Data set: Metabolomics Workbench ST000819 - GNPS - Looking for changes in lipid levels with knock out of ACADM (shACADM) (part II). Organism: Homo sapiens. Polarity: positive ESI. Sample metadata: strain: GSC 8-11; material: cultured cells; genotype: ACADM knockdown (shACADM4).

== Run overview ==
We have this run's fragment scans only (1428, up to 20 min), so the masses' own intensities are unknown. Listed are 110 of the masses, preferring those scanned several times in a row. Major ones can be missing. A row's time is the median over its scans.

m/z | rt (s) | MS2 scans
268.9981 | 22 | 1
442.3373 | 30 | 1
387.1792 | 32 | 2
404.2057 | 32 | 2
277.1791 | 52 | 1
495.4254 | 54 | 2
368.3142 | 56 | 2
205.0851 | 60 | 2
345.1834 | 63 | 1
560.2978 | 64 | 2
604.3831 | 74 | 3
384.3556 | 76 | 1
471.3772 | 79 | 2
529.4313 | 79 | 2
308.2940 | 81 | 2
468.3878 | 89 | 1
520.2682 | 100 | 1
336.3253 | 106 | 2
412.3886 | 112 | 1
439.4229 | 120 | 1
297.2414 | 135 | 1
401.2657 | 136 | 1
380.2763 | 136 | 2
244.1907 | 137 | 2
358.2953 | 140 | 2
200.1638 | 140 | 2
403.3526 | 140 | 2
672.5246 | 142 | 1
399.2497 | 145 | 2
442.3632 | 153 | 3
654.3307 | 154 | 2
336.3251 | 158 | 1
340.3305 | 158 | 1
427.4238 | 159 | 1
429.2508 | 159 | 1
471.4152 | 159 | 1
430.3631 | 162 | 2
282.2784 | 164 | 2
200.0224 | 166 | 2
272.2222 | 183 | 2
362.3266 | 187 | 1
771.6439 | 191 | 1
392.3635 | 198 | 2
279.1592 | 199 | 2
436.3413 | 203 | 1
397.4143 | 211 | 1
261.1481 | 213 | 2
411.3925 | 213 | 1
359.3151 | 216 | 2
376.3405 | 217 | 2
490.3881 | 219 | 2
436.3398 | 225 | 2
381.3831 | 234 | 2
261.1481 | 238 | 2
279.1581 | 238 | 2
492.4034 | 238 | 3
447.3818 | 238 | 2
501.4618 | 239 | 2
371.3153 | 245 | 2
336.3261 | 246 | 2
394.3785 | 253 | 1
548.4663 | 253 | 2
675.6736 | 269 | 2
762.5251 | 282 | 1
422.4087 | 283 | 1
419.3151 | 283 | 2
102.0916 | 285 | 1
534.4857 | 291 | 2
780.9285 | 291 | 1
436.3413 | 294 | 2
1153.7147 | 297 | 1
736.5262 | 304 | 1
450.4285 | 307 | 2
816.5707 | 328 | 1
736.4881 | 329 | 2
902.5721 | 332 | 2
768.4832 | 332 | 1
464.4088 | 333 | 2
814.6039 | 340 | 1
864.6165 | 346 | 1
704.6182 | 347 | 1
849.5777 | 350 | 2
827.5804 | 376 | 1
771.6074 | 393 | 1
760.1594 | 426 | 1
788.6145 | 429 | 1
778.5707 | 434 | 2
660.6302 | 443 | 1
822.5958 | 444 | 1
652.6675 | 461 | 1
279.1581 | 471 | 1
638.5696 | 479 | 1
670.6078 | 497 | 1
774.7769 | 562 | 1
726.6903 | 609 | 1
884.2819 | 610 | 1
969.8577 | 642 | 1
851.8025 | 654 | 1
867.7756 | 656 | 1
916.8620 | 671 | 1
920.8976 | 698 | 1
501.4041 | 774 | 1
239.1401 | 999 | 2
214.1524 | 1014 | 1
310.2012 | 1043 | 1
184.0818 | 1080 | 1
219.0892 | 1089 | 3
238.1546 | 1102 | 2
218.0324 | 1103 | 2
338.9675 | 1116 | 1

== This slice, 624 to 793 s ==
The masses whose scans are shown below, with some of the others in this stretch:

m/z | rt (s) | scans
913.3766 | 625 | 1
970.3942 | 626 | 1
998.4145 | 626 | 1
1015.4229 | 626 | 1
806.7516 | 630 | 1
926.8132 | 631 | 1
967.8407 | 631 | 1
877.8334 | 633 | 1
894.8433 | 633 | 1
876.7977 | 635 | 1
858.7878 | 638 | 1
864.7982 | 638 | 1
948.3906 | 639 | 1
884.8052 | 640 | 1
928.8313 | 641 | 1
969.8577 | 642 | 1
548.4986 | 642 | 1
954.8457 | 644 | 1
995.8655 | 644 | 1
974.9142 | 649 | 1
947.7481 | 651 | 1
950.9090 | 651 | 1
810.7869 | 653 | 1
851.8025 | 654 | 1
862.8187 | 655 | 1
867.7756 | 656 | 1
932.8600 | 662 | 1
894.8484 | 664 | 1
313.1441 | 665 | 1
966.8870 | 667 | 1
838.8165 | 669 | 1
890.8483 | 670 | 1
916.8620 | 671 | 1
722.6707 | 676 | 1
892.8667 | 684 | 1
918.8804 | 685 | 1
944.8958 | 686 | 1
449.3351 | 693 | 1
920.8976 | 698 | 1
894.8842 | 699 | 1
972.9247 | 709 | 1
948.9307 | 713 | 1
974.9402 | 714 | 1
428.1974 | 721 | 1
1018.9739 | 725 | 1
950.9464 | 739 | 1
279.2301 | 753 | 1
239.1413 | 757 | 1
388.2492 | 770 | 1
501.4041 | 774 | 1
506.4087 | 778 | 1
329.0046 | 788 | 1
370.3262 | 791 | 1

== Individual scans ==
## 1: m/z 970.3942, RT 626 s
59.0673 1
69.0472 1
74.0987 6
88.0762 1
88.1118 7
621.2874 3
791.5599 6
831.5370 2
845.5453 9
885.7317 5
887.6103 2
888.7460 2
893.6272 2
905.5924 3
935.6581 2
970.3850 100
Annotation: Small ions: 88.1118 C5H14N+, 88.0762 C4H10NO+. No formula scored well. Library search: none.

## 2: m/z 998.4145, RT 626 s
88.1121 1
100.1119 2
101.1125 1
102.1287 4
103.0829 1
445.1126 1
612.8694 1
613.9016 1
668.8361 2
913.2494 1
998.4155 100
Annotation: Small ions: 102.1287 C6H16N+, 100.1119 C6H14N+, 88.1121 C5H14N+. No formula scored well. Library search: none.

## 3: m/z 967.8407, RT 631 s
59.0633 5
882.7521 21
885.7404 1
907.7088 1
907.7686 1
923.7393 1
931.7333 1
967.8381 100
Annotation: Ion formula probably C61H111N2O6+. Another ion of the same compound would help confirm this.
Fragment ions: m/z 967.8381 C61H111N2O6+ (precursor) | m/z 882.7521 C56H100NO6+ loss of C5H11N

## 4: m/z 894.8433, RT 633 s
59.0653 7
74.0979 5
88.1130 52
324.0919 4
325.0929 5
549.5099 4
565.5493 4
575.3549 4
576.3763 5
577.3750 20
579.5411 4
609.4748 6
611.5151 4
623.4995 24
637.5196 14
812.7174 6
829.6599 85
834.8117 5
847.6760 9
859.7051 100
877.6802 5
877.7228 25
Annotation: Ion formula probably C56H112NO6+. A better scan would help confirm this.

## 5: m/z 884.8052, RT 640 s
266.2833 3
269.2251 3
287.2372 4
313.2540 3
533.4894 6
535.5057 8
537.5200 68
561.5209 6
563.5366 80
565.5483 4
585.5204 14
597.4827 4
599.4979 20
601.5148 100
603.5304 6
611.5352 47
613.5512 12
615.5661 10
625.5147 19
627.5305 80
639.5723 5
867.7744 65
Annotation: Ion C57H106NO5+, likely [M+NH4]+ of C57H102O5; structure open. Class: Glycerolipids.
Fragment ions: m/z 867.7744 C57H103O5+ loss of NH3 | m/z 639.5723 C43H75O3+ | m/z 627.5305 C41H71O4+ | m/z 615.5661 C41H75O3+ | m/z 613.5512 C41H73O3+ | m/z 611.5352 C41H71O3+ | m/z 603.5304 C39H71O4+ | m/z 601.5148 C39H69O4+ | m/z 585.5204 C39H69O3+ | m/z 563.5366 C37H71O3+ | m/z 561.5209 C37H69O3+ | m/z 537.5200 C35H69O3+ | m/z 535.5057 C35H67O3+ | m/z 533.4894 C35H65O3+

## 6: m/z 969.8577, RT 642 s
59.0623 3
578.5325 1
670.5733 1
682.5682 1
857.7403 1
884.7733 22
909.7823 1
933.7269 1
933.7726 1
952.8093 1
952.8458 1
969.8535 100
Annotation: Ion formula probably C61H113N2O6+. Another ion of the same compound would help confirm this.
Fragment ions: m/z 969.8535 C61H113N2O6+ (precursor) | m/z 884.7733 C56H102NO6+ loss of C5H11N | m/z 670.5733 C43H76NO4+

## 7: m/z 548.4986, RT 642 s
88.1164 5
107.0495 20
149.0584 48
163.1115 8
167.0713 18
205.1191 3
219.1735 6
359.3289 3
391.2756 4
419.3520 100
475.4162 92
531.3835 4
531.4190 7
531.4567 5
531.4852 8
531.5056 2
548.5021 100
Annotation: [M+NH4]+ of C35H62O3; probably Irganox 1076, CCCCCCCCCCCCCCCCCCOC(=O)CCc1cc(C(C)(C)C)c(O)c(C(C)(C)C)c1 or a near isomer. Class: Fatty Acyls.
Fragment ions: m/z 548.5021 C35H66NO3+ (precursor) | m/z 475.4162 C31H55O3+ loss of C4H11N | m/z 419.3520 C27H47O3+ loss of C8H19N | m/z 219.1735 C15H23O+ | m/z 163.1115 C11H15O+ | m/z 149.0584 C9H9O2+ | m/z 107.0495 C7H7O+
Possible structures for C35H62O3 [M+NH4]+ (probability): Irganox 1076, CCCCCCCCCCCCCCCCCCOC(=O)CCc1cc(C(C)(C)C)c(O)c(C(C)(C)C)c1, p=0.38 | octadecyl 3-(2,3-ditert-butyl-4-hydroxyphenyl)propanoate, CCCCCCCCCCCCCCCCCCOC(=O)CCc1ccc(O)c(C(C)(C)C)c1C(C)(C)C, p=0.03 | none of these, p=0.59

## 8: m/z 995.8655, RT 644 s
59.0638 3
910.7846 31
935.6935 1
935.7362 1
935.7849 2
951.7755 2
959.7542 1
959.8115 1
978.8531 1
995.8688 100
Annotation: Ion formula probably C63H115N2O6+. Another ion of the same compound would help confirm this.
Fragment ions: m/z 995.8688 C63H115N2O6+ (precursor) | m/z 910.7846 C58H104NO6+ loss of C5H11N

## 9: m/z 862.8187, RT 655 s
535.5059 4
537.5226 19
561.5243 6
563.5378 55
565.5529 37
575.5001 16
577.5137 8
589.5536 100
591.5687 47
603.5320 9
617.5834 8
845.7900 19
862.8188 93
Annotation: Tentative: TG O-52:2 (C55H104O5, [M+NH4]+).
Fragment ions: m/z 862.8188 C55H108NO5+ (precursor) | m/z 591.5687 C39H75O3+ | m/z 589.5536 C39H73O3+ | m/z 563.5378 C37H71O3+ | m/z 561.5243 C37H69O3+

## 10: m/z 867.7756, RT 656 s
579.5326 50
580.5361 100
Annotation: Elutes with scan 9, and together they fit one molecule, C55H104O5, as [M+NH4]+ there and [M+Na]+ here. So this ion is probably C55H104NaO5+.

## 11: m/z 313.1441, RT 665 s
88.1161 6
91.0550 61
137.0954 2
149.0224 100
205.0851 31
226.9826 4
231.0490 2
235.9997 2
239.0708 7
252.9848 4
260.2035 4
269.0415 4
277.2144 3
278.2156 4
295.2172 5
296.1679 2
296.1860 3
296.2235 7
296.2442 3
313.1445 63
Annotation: Small ions: 91.0550 C7H7+. Often a marker: 91.0550 (benzyl or tropylium); isomers are possible. Ranked ion formulas (unconfirmed): C19H21O4+, score 0.22. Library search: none.

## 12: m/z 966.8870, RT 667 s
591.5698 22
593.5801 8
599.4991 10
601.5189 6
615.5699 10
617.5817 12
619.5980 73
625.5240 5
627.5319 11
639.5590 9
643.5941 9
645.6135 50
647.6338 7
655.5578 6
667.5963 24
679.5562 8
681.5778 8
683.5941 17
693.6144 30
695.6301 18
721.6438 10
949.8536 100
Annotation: No formula scored well. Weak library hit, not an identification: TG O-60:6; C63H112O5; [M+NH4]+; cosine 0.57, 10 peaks.

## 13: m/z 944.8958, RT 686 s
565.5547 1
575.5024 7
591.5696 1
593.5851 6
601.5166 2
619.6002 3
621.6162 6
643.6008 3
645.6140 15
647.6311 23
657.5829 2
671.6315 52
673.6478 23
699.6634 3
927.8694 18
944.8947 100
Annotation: Ion formula probably C61H118NO5+.
Fragment ions: m/z 944.8947 C61H118NO5+ (precursor) | m/z 927.8694 C61H115O5+ loss of NH3 | m/z 699.6634 C47H87O3+ | m/z 673.6478 C45H85O3+ | m/z 671.6315 C45H83O3+ | m/z 647.6311 C43H83O3+ | m/z 645.6140 C43H81O3+ | m/z 643.6008 C43H79O3+ | m/z 621.6162 C41H81O3+ | m/z 619.6002 C41H79O3+ | m/z 593.5851 C39H77O3+ | m/z 575.5024 C37H67O4+

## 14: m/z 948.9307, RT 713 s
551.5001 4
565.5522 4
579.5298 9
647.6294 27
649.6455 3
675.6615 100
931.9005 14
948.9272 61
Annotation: Ion formula probably C61H122NO5+.
Fragment ions: m/z 948.9272 C61H122NO5+ (precursor) | m/z 931.9005 C61H119O5+ loss of NH3 | m/z 675.6615 C45H87O3+ | m/z 647.6294 C43H83O3+ | m/z 579.5298 C37H71O4+

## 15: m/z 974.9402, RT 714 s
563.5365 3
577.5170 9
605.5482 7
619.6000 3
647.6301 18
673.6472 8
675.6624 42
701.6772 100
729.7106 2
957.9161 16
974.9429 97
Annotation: Ion formula probably C63H124NO5+.
Fragment ions: m/z 974.9429 C63H124NO5+ (precursor) | m/z 957.9161 C63H121O5+ loss of NH3 | m/z 701.6772 C47H89O3+ | m/z 675.6624 C45H87O3+ | m/z 673.6472 C45H85O3+ | m/z 647.6301 C43H83O3+ | m/z 605.5482 C39H73O4+ | m/z 577.5170 C37H69O4+

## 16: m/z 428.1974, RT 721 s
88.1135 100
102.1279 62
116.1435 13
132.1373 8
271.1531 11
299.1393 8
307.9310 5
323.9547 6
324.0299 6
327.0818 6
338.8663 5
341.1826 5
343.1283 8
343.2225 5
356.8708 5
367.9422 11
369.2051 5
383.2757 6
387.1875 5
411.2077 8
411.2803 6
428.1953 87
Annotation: Small ions: 132.1373 C7H18NO+, 116.1435 C7H18N+, 102.1279 C6H16N+. No formula scored well. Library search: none.

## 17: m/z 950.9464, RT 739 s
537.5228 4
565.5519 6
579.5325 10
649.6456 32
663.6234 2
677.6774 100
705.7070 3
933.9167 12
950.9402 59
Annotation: Ion formula probably C61H124NO5+.
Fragment ions: m/z 950.9402 C61H124NO5+ (precursor) | m/z 933.9167 C61H121O5+ loss of NH3 | m/z 677.6774 C45H89O3+ | m/z 649.6456 C43H85O3+ | m/z 565.5519 C37H73O3+ | m/z 537.5228 C35H69O3+

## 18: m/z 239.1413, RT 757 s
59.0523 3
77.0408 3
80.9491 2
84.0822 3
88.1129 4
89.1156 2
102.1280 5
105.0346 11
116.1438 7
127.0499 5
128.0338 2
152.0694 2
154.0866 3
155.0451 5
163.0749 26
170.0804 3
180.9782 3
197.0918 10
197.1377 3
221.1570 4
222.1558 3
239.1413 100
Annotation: Small ions: 154.0866 C8H12NO2+, 116.1438 C7H18N+, 102.1280 C6H16N+, 88.1129 C5H14N+. No formula scored well. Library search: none.

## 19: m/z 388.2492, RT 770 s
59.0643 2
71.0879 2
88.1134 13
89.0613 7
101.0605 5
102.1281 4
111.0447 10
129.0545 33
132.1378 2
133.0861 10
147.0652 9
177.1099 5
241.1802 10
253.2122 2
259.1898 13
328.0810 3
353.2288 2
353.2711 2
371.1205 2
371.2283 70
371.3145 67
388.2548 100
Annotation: Small ions: 133.0861 C6H13O3+, 111.0447 C6H7O2+, 102.1281 C6H16N+, 101.0605 C5H9O2+. No formula scored well. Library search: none.

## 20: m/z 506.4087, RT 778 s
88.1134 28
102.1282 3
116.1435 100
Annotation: Small ions: 116.1435 C7H18N+. Ranked ion formulas (unconfirmed): C33H52N3O+, score 0.79. If right, neutral C33H51N3O, [M+H]+. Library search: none.

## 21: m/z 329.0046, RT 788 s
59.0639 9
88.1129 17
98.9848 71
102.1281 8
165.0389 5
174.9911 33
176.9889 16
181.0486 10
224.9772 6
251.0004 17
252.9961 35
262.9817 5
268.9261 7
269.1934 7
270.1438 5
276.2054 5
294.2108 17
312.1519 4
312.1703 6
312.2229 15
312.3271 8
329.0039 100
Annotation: Small ions: 102.1281 C6H16N+, 88.1129 C5H14N+. No formula scored well. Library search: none.

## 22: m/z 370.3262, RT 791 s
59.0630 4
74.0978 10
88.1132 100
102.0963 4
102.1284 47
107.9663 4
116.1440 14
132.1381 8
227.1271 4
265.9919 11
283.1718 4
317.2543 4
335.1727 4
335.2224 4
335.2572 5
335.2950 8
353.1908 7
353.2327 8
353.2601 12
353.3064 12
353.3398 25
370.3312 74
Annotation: Small ions: 132.1381 C7H18NO+, 116.1440 C7H18N+, 102.1284 C6H16N+. No formula scored well. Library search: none.

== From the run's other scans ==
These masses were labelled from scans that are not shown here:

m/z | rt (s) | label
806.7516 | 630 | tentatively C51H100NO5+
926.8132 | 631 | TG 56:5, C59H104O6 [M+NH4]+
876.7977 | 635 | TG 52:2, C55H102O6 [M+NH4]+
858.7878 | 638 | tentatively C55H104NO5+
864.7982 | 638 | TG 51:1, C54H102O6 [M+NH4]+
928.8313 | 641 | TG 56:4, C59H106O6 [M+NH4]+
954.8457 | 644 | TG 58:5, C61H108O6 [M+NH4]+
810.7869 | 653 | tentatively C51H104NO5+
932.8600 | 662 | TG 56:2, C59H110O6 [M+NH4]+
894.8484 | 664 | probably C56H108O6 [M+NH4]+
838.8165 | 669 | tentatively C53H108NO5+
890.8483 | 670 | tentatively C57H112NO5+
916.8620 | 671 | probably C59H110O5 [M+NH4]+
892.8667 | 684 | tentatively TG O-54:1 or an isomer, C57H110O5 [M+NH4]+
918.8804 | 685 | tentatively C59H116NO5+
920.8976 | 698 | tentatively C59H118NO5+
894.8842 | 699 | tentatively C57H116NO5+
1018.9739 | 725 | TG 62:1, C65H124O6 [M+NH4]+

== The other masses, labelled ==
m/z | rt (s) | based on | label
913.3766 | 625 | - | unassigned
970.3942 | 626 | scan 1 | unassigned
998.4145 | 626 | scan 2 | unassigned
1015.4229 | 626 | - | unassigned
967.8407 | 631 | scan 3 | tentatively C61H111N2O6+
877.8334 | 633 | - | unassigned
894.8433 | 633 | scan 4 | tentatively C56H112NO6+
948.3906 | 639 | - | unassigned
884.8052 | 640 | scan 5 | probably C57H102O5 [M+NH4]+
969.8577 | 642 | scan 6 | tentatively C61H113N2O6+
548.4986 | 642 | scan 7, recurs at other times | likely Irganox 1076 or an isomer, C35H62O3 [M+NH4]+, usually a lab contaminant (perhaps background, or a peak's tail)
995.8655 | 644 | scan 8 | tentatively C63H115N2O6+
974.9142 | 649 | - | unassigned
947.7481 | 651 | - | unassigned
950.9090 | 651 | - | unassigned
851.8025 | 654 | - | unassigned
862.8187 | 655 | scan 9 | tentatively TG O-52:2 or an isomer, C55H104O5 [M+NH4]+
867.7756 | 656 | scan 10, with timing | probably [M+Na]+ of the molecule that gives 862.8187 (tentatively TG O-52:2 or an isomer)
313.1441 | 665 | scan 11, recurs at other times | unassigned (perhaps background, or a peak's tail)
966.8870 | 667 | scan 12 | unassigned
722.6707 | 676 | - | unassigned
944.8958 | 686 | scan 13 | tentatively C61H118NO5+
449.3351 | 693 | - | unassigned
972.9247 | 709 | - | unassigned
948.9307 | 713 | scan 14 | tentatively C61H122NO5+
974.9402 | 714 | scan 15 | tentatively C63H124NO5+
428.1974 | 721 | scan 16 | unassigned
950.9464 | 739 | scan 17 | tentatively C61H124NO5+
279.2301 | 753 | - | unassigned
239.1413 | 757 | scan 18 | unassigned
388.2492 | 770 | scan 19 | unassigned
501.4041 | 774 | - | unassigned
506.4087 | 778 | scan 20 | unassigned
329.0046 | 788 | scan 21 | unassigned
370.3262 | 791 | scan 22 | unassigned

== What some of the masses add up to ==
- At 655 s, 2 masses probably come from one molecule, tentatively TG O-52:2 or an isomer (C55H104O5): 862.8187 [M+NH4]+ and 867.7756 [M+Na]+.